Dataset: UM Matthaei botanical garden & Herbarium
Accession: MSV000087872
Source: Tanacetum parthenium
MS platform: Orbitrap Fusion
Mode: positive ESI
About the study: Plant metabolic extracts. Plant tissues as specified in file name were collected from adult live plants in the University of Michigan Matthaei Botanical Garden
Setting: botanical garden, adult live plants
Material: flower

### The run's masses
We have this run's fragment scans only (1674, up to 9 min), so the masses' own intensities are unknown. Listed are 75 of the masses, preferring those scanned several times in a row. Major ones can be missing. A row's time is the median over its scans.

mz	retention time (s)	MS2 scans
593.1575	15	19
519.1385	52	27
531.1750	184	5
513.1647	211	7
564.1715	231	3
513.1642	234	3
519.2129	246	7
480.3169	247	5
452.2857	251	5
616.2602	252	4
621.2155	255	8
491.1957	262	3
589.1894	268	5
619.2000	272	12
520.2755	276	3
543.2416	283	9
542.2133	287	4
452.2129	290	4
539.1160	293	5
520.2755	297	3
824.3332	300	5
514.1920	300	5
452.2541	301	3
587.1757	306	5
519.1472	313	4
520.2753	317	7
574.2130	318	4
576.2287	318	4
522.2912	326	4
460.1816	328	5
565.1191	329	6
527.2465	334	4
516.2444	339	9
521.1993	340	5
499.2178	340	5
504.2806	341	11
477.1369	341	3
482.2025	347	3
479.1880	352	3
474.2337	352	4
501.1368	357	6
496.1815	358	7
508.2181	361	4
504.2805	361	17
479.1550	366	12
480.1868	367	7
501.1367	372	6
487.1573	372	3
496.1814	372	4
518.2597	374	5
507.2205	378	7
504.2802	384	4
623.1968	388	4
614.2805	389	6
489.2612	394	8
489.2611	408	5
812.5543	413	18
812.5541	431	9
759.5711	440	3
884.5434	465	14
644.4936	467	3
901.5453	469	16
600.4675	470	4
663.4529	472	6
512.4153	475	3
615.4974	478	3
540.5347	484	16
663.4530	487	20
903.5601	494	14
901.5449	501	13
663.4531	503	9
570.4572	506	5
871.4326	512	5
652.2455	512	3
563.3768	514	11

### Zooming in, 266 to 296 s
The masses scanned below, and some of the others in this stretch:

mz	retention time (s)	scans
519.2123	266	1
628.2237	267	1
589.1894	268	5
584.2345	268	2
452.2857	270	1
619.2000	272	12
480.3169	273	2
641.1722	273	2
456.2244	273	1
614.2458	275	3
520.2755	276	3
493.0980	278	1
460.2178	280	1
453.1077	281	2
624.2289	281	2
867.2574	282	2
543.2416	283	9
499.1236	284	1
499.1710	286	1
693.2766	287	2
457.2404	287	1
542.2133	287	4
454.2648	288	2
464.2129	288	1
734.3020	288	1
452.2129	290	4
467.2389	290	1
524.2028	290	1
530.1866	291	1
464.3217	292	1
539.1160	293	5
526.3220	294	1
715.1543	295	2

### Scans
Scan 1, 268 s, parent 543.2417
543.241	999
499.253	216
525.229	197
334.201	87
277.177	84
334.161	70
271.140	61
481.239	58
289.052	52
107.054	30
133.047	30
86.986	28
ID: Best ion formula, uncertain: C24H40NaO12+. Confidence 0.61.
Peaks: m/z 271.140 C10H23O8+ | m/z 277.177 C15H26NaO3+ | m/z 289.052 C9H14NaO9+ | m/z 481.239 C23H38NaO9+ loss of CH2O3 | m/z 499.253 C23H40NaO10+ loss of CO2 | m/z 525.229 C24H38NaO11+ loss of H2O | m/z 543.241 C24H40NaO12+ precursor

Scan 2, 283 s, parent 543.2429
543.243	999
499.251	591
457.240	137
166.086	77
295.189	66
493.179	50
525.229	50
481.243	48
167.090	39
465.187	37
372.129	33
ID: Likely formula C24H40O12 ([M+Na]+, ion C24H40NaO12+). Confidence 0.90.
Peaks: m/z 295.189 C15H28NaO4+ | m/z 457.240 C21H38NaO9+ loss of C3H2O3 | m/z 481.243 C23H38NaO9+ loss of CH2O3 | m/z 499.251 C23H40NaO10+ loss of CO2 | m/z 525.229 C24H38NaO11+ loss of H2O | m/z 543.243 C24H40NaO12+ precursor

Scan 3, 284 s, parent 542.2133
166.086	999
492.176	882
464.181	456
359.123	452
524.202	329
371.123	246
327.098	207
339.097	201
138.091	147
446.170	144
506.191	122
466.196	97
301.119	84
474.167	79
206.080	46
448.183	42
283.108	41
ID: Likely formula C27H31N3O9 ([M+H]+, ion C27H32N3O9+). Confidence 0.99.
Peaks: m/z 138.091 C8H12NO+ | m/z 166.086 C9H12NO2+ | m/z 283.108 C16H15N2O3+ | m/z 301.119 C16H17N2O4+ | m/z 327.098 C17H15N2O5+ | m/z 339.097 C18H15N2O5+ | m/z 359.123 C18H19N2O6+ loss of C9H13NO3 | m/z 371.123 C19H19N2O6+ loss of C8H13NO3 | m/z 446.170 C25H24N3O5+ | m/z 464.181 C25H26N3O6+ loss of C2H6O3 | m/z 466.196 C25H28N3O6+ loss of C2H4O3 | m/z 474.167 C26H24N3O6+ | m/z 492.176 C26H26N3O7+ | m/z 506.191 C27H28N3O7+ loss of 2 H2O | m/z 524.202 C27H30N3O8+ loss of H2O

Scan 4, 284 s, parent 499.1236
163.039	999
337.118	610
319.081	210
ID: The ion is C25H23O11+. Confidence 1.00.
Peaks: m/z 163.039 C9H7O3+ | m/z 319.081 C16H15O7+ loss of C9H8O4
Chance of each structure: 0.26 Isochlorogenic acid A, O=C(C=Cc1ccc(O)c(O)c1)OC1CC(O)(C(=O)O)CC(OC(=O)C=Cc2ccc(O)c(O)c2)C1O as [M+H-H2O]+ | 0.09 3,4-Dicaffeoyl-1,5-quinolactone, O=C(C=Cc1ccc(O)c(O)c1)OC1CC2(O)CC(OC2=O)C1OC(=O)C=Cc1ccc(O)c(O)c1 as [M+H]+ | 0.08 Cynarin, O=C(C=Cc1ccc(O)c(O)c1)OC1CC(OC(=O)C=Cc2ccc(O)c(O)c2)(C(=O)O)CC(O)C1O as [M+H-H2O]+ | 0.06 3,4-di-O-caffeoylquinic acid, O=C(C=Cc1ccc(O)c(O)c1)OC1CC(O)(C(=O)O)CC(O)C1OC(=O)C=Cc1ccc(O)c(O)c1 as [M+H-H2O]+ | 0.05 1,4-Dicaffeoylquinic acid, O=C(C=Cc1ccc(O)c(O)c1)OC1C(O)CC(OC(=O)C=Cc2ccc(O)c(O)c2)(C(=O)O)CC1O as [M+H-H2O]+ | 0.46 something else

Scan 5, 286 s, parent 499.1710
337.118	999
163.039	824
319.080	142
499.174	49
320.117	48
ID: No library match. Ranked ion formulas (unconfirmed): C25H27N2O9+, score 0.37. Losses from the precursor: C6H10O5 to 337.118.

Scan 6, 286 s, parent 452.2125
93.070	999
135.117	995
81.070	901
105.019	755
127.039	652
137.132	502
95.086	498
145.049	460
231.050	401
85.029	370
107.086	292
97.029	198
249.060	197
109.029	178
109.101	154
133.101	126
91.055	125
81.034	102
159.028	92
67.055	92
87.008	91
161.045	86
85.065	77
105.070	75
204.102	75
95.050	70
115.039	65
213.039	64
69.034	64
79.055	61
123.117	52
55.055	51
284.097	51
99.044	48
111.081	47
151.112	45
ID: Likely formula C19H30O11 ([M+NH4]+, ion C19H34NO11+). Confidence 0.99.
Peaks: m/z 55.055 C4H7+ | m/z 67.055 C5H7+ | m/z 69.034 C4H5O+ | m/z 79.055 C6H7+ | m/z 81.034 C5H5O+ | m/z 81.070 C6H9+ | m/z 85.029 C4H5O2+ | m/z 85.065 C5H9O+ | m/z 87.008 C3H3O3+ | m/z 91.055 C7H7+ | m/z 93.070 C7H9+ | m/z 95.050 C6H7O+ | m/z 95.086 C7H11+ | m/z 97.029 C5H5O2+ | m/z 99.044 C5H7O2+ | m/z 105.019 C3H5O4+ | m/z 105.070 C8H9+ | m/z 107.086 C8H11+ | m/z 109.029 C6H5O2+ | m/z 109.101 C8H13+ | m/z 111.081 C7H11O+ | m/z 115.039 C5H7O3+ | m/z 123.117 C9H15+ | m/z 127.039 C6H7O3+ | m/z 133.101 C10H13+ | m/z 135.117 C10H15+ | m/z 137.132 C10H17+ | m/z 145.049 C6H9O4+ | m/z 151.112 C10H15O+ | m/z 159.028 C6H7O5+ | m/z 161.045 C6H9O5+ | m/z 204.102 C12H14NO2+ | m/z 213.039 C9H9O6+ | m/z 231.050 C9H11O7+ | m/z 249.060 C9H13O8+ | m/z 284.097 C9H18NO9+ loss of C10H16O2

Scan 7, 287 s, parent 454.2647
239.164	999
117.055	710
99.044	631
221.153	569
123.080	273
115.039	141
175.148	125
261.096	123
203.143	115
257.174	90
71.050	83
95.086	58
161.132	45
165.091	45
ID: Likely formula C20H36O10 ([M+NH4]+, ion C20H40NO10+). Confidence 0.95.
Peaks: m/z 71.050 C4H7O+ | m/z 95.086 C7H11+ | m/z 99.044 C5H7O2+ | m/z 115.039 C5H7O3+ | m/z 117.055 C5H9O3+ | m/z 123.080 C8H11O+ | m/z 161.132 C12H17+ | m/z 165.091 C10H13O2+ | m/z 175.148 C13H19+ | m/z 203.143 C14H19O+ | m/z 221.153 C14H21O2+ | m/z 239.164 C14H23O3+ | m/z 257.174 C14H25O4+ loss of C6H15NO6

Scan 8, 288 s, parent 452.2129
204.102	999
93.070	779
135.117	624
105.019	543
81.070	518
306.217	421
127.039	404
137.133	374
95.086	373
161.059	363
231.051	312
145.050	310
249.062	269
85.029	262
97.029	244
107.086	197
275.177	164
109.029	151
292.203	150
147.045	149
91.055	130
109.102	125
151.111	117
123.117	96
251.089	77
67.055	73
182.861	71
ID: Best ion formula, uncertain: C19H34NO11+. Confidence 0.56.
Peaks: m/z 67.055 C5H7+ | m/z 81.070 C6H9+ | m/z 85.029 C4H5O2+ | m/z 91.055 C7H7+ | m/z 93.070 C7H9+ | m/z 95.086 C7H11+ | m/z 97.029 C5H5O2+ | m/z 105.019 C3H5O4+ | m/z 107.086 C8H11+ | m/z 109.029 C6H5O2+ | m/z 109.102 C8H13+ | m/z 123.117 C9H15+ | m/z 127.039 C6H7O3+ | m/z 135.117 C10H15+ | m/z 137.133 C10H17+ | m/z 145.050 C6H9O4+ | m/z 147.045 C9H7O2+ | m/z 151.111 C10H15O+ | m/z 161.059 C10H9O2+ | m/z 204.102 C12H14NO2+ | m/z 231.051 C9H11O7+ | m/z 249.062 C9H13O8+ | m/z 292.203 C18H28O3+•

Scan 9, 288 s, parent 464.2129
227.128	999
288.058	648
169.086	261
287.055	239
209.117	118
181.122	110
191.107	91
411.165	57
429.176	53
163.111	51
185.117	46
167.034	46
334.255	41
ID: Likely formula C20H30O11 ([M+NH4]+, ion C20H34NO11+). Confidence 0.92.
Peaks: m/z 163.111 C11H15O+ | m/z 167.034 C8H7O4+ | m/z 169.086 C9H13O3+ | m/z 181.122 C11H17O2+ | m/z 185.117 C10H17O3+ | m/z 191.107 C12H15O2+ | m/z 209.117 C12H17O3+ | m/z 227.128 C12H19O4+ | m/z 411.165 C20H27O9+ loss of 2 H2O + NH3 | m/z 429.176 C20H29O10+ loss of H2O + NH3

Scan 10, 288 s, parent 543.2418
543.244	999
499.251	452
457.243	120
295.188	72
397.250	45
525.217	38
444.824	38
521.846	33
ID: Best ion formula, uncertain: C24H40NaO12+. Confidence 0.65.
Peaks: m/z 295.188 C15H28NaO4+ | m/z 499.251 C23H40NaO10+ loss of CO2 | m/z 543.244 C24H40NaO12+ precursor

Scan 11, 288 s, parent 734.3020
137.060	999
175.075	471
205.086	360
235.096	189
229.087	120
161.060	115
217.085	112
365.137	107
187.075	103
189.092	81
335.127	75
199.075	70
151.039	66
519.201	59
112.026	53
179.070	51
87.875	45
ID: Likely formula C36H44O15 ([M+NH4]+, ion C36H48NO15+). Confidence 0.99.
Peaks: m/z 137.060 C8H9O2+ | m/z 151.039 C8H7O3+ | m/z 161.060 C10H9O2+ | m/z 175.075 C11H11O2+ | m/z 179.070 C10H11O3+ | m/z 187.075 C12H11O2+ | m/z 189.092 C12H13O2+ | m/z 199.075 C13H11O2+ | m/z 205.086 C12H13O3+ | m/z 217.085 C13H13O3+ | m/z 229.087 C14H13O3+ | m/z 235.096 C13H15O4+ | m/z 335.127 C21H19O4+ | m/z 365.137 C22H21O5+

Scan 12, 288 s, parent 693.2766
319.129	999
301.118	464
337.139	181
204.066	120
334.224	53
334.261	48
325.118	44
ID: Best ion formula, uncertain: C35H41N4O11+. Confidence 0.74.
Peaks: m/z 204.066 C11H10NO3+ | m/z 301.118 C16H17N2O4+ | m/z 319.129 C16H19N2O5+ | m/z 325.118 C18H17N2O4+ | m/z 337.139 C16H21N2O6+

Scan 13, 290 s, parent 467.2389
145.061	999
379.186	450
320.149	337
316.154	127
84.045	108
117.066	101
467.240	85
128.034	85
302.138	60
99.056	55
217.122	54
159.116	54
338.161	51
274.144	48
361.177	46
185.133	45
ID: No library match. Ranked ion formulas (unconfirmed): C23H35N2O8+, score 0.41. By mass alone: 159.116 C12H15+, 145.061 C5H9N2O3+, 128.034 C5H6NO3+, 117.066 C4H9N2O2+, 99.056 C4H7N2O+, 84.045 C4H6NO+.

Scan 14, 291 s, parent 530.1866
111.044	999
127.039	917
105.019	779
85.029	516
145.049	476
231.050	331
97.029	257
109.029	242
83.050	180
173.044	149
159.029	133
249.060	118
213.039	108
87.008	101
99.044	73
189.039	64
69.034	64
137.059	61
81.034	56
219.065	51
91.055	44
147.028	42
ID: Likely formula C23H28O13 ([M+NH4]+, ion C23H32NO13+). Confidence 0.77.
Peaks: m/z 69.034 C4H5O+ | m/z 81.034 C5H5O+ | m/z 83.050 C5H7O+ | m/z 85.029 C4H5O2+ | m/z 87.008 C3H3O3+ | m/z 91.055 C7H7+ | m/z 97.029 C5H5O2+ | m/z 99.044 C5H7O2+ | m/z 105.019 C3H5O4+ | m/z 109.029 C6H5O2+ | m/z 111.044 C6H7O2+ | m/z 127.039 C6H7O3+ | m/z 137.059 C8H9O2+ | m/z 145.049 C6H9O4+ | m/z 147.028 C5H7O5+ | m/z 159.029 C6H7O5+ | m/z 173.044 C7H9O5+ | m/z 189.039 C7H9O6+ | m/z 213.039 C9H9O6+ | m/z 219.065 C12H11O4+ | m/z 231.050 C9H11O7+ | m/z 249.060 C9H13O8+

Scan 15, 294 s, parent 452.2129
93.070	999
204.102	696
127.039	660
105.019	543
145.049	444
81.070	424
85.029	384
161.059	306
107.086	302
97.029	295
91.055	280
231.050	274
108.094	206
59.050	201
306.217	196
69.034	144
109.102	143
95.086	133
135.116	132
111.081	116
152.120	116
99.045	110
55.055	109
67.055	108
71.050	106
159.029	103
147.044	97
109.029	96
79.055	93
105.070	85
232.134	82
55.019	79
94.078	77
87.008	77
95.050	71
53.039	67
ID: Best ion formula, uncertain: C19H34NO11+. Confidence 0.56.
Peaks: m/z 53.039 C4H5+ | m/z 55.019 C3H3O+ | m/z 55.055 C4H7+ | m/z 59.050 C3H7O+ | m/z 67.055 C5H7+ | m/z 69.034 C4H5O+ | m/z 71.050 C4H7O+ | m/z 79.055 C6H7+ | m/z 81.070 C6H9+ | m/z 85.029 C4H5O2+ | m/z 87.008 C3H3O3+ | m/z 91.055 C7H7+ | m/z 93.070 C7H9+ | m/z 95.050 C6H7O+ | m/z 95.086 C7H11+ | m/z 97.029 C5H5O2+ | m/z 99.045 C5H7O2+ | m/z 105.019 C3H5O4+ | m/z 105.070 C8H9+ | m/z 107.086 C8H11+ | m/z 109.029 C6H5O2+ | m/z 109.102 C8H13+ | m/z 111.081 C7H11O+ | m/z 127.039 C6H7O3+ | m/z 135.116 C10H15+ | m/z 145.049 C6H9O4+ | m/z 147.044 C9H7O2+ | m/z 159.029 C6H7O5+ | m/z 161.059 C10H9O2+ | m/z 204.102 C12H14NO2+ | m/z 231.050 C9H11O7+ | m/z 232.134 C14H18NO2+

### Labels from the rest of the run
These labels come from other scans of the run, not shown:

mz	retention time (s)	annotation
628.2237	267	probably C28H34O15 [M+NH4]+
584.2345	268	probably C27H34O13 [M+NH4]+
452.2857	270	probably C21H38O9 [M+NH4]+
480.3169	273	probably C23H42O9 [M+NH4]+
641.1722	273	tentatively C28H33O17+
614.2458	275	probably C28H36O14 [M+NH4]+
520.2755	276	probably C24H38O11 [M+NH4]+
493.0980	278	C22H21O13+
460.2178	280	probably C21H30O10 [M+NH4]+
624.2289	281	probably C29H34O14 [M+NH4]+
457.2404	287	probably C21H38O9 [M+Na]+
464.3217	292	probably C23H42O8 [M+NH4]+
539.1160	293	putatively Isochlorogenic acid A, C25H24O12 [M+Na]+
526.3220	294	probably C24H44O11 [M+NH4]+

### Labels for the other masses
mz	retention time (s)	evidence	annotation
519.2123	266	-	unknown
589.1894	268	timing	probably [M+Na]+ of the molecule that gives 584.2345 (C27H34O13)
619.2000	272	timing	probably [M+Na]+ of the molecule that gives 614.2458 (C28H36O14)
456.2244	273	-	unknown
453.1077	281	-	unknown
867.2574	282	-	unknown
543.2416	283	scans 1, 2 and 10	probably C24H40O12 [M+Na]+
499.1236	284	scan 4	C25H23O11+
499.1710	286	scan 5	unknown
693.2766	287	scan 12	tentatively C35H41N4O11+
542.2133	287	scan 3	probably C27H31N3O9 [M+H]+
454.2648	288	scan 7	probably C20H36O10 [M+NH4]+
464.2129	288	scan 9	probably C20H30O11 [M+NH4]+
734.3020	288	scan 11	probably C36H44O15 [M+NH4]+
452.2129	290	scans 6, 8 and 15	probably C19H30O11 [M+NH4]+
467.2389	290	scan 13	unknown
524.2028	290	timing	probably [M+H-H2O]+ of the molecule that gives 542.2133 (C27H31N3O9)
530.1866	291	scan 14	probably C23H28O13 [M+NH4]+
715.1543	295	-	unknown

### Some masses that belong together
- At 268 s, 2 masses probably come from one molecule, C27H34O13: 584.2345 [M+NH4]+ and 589.1894 [M+Na]+.
- At 275 s, 2 masses probably come from one molecule, C28H36O14: 614.2458 [M+NH4]+ and 619.2000 [M+Na]+.
- At 287 s, 2 masses probably come from one molecule, C27H31N3O9: 542.2133 [M+H]+ and 524.2028 [M+H-H2O]+.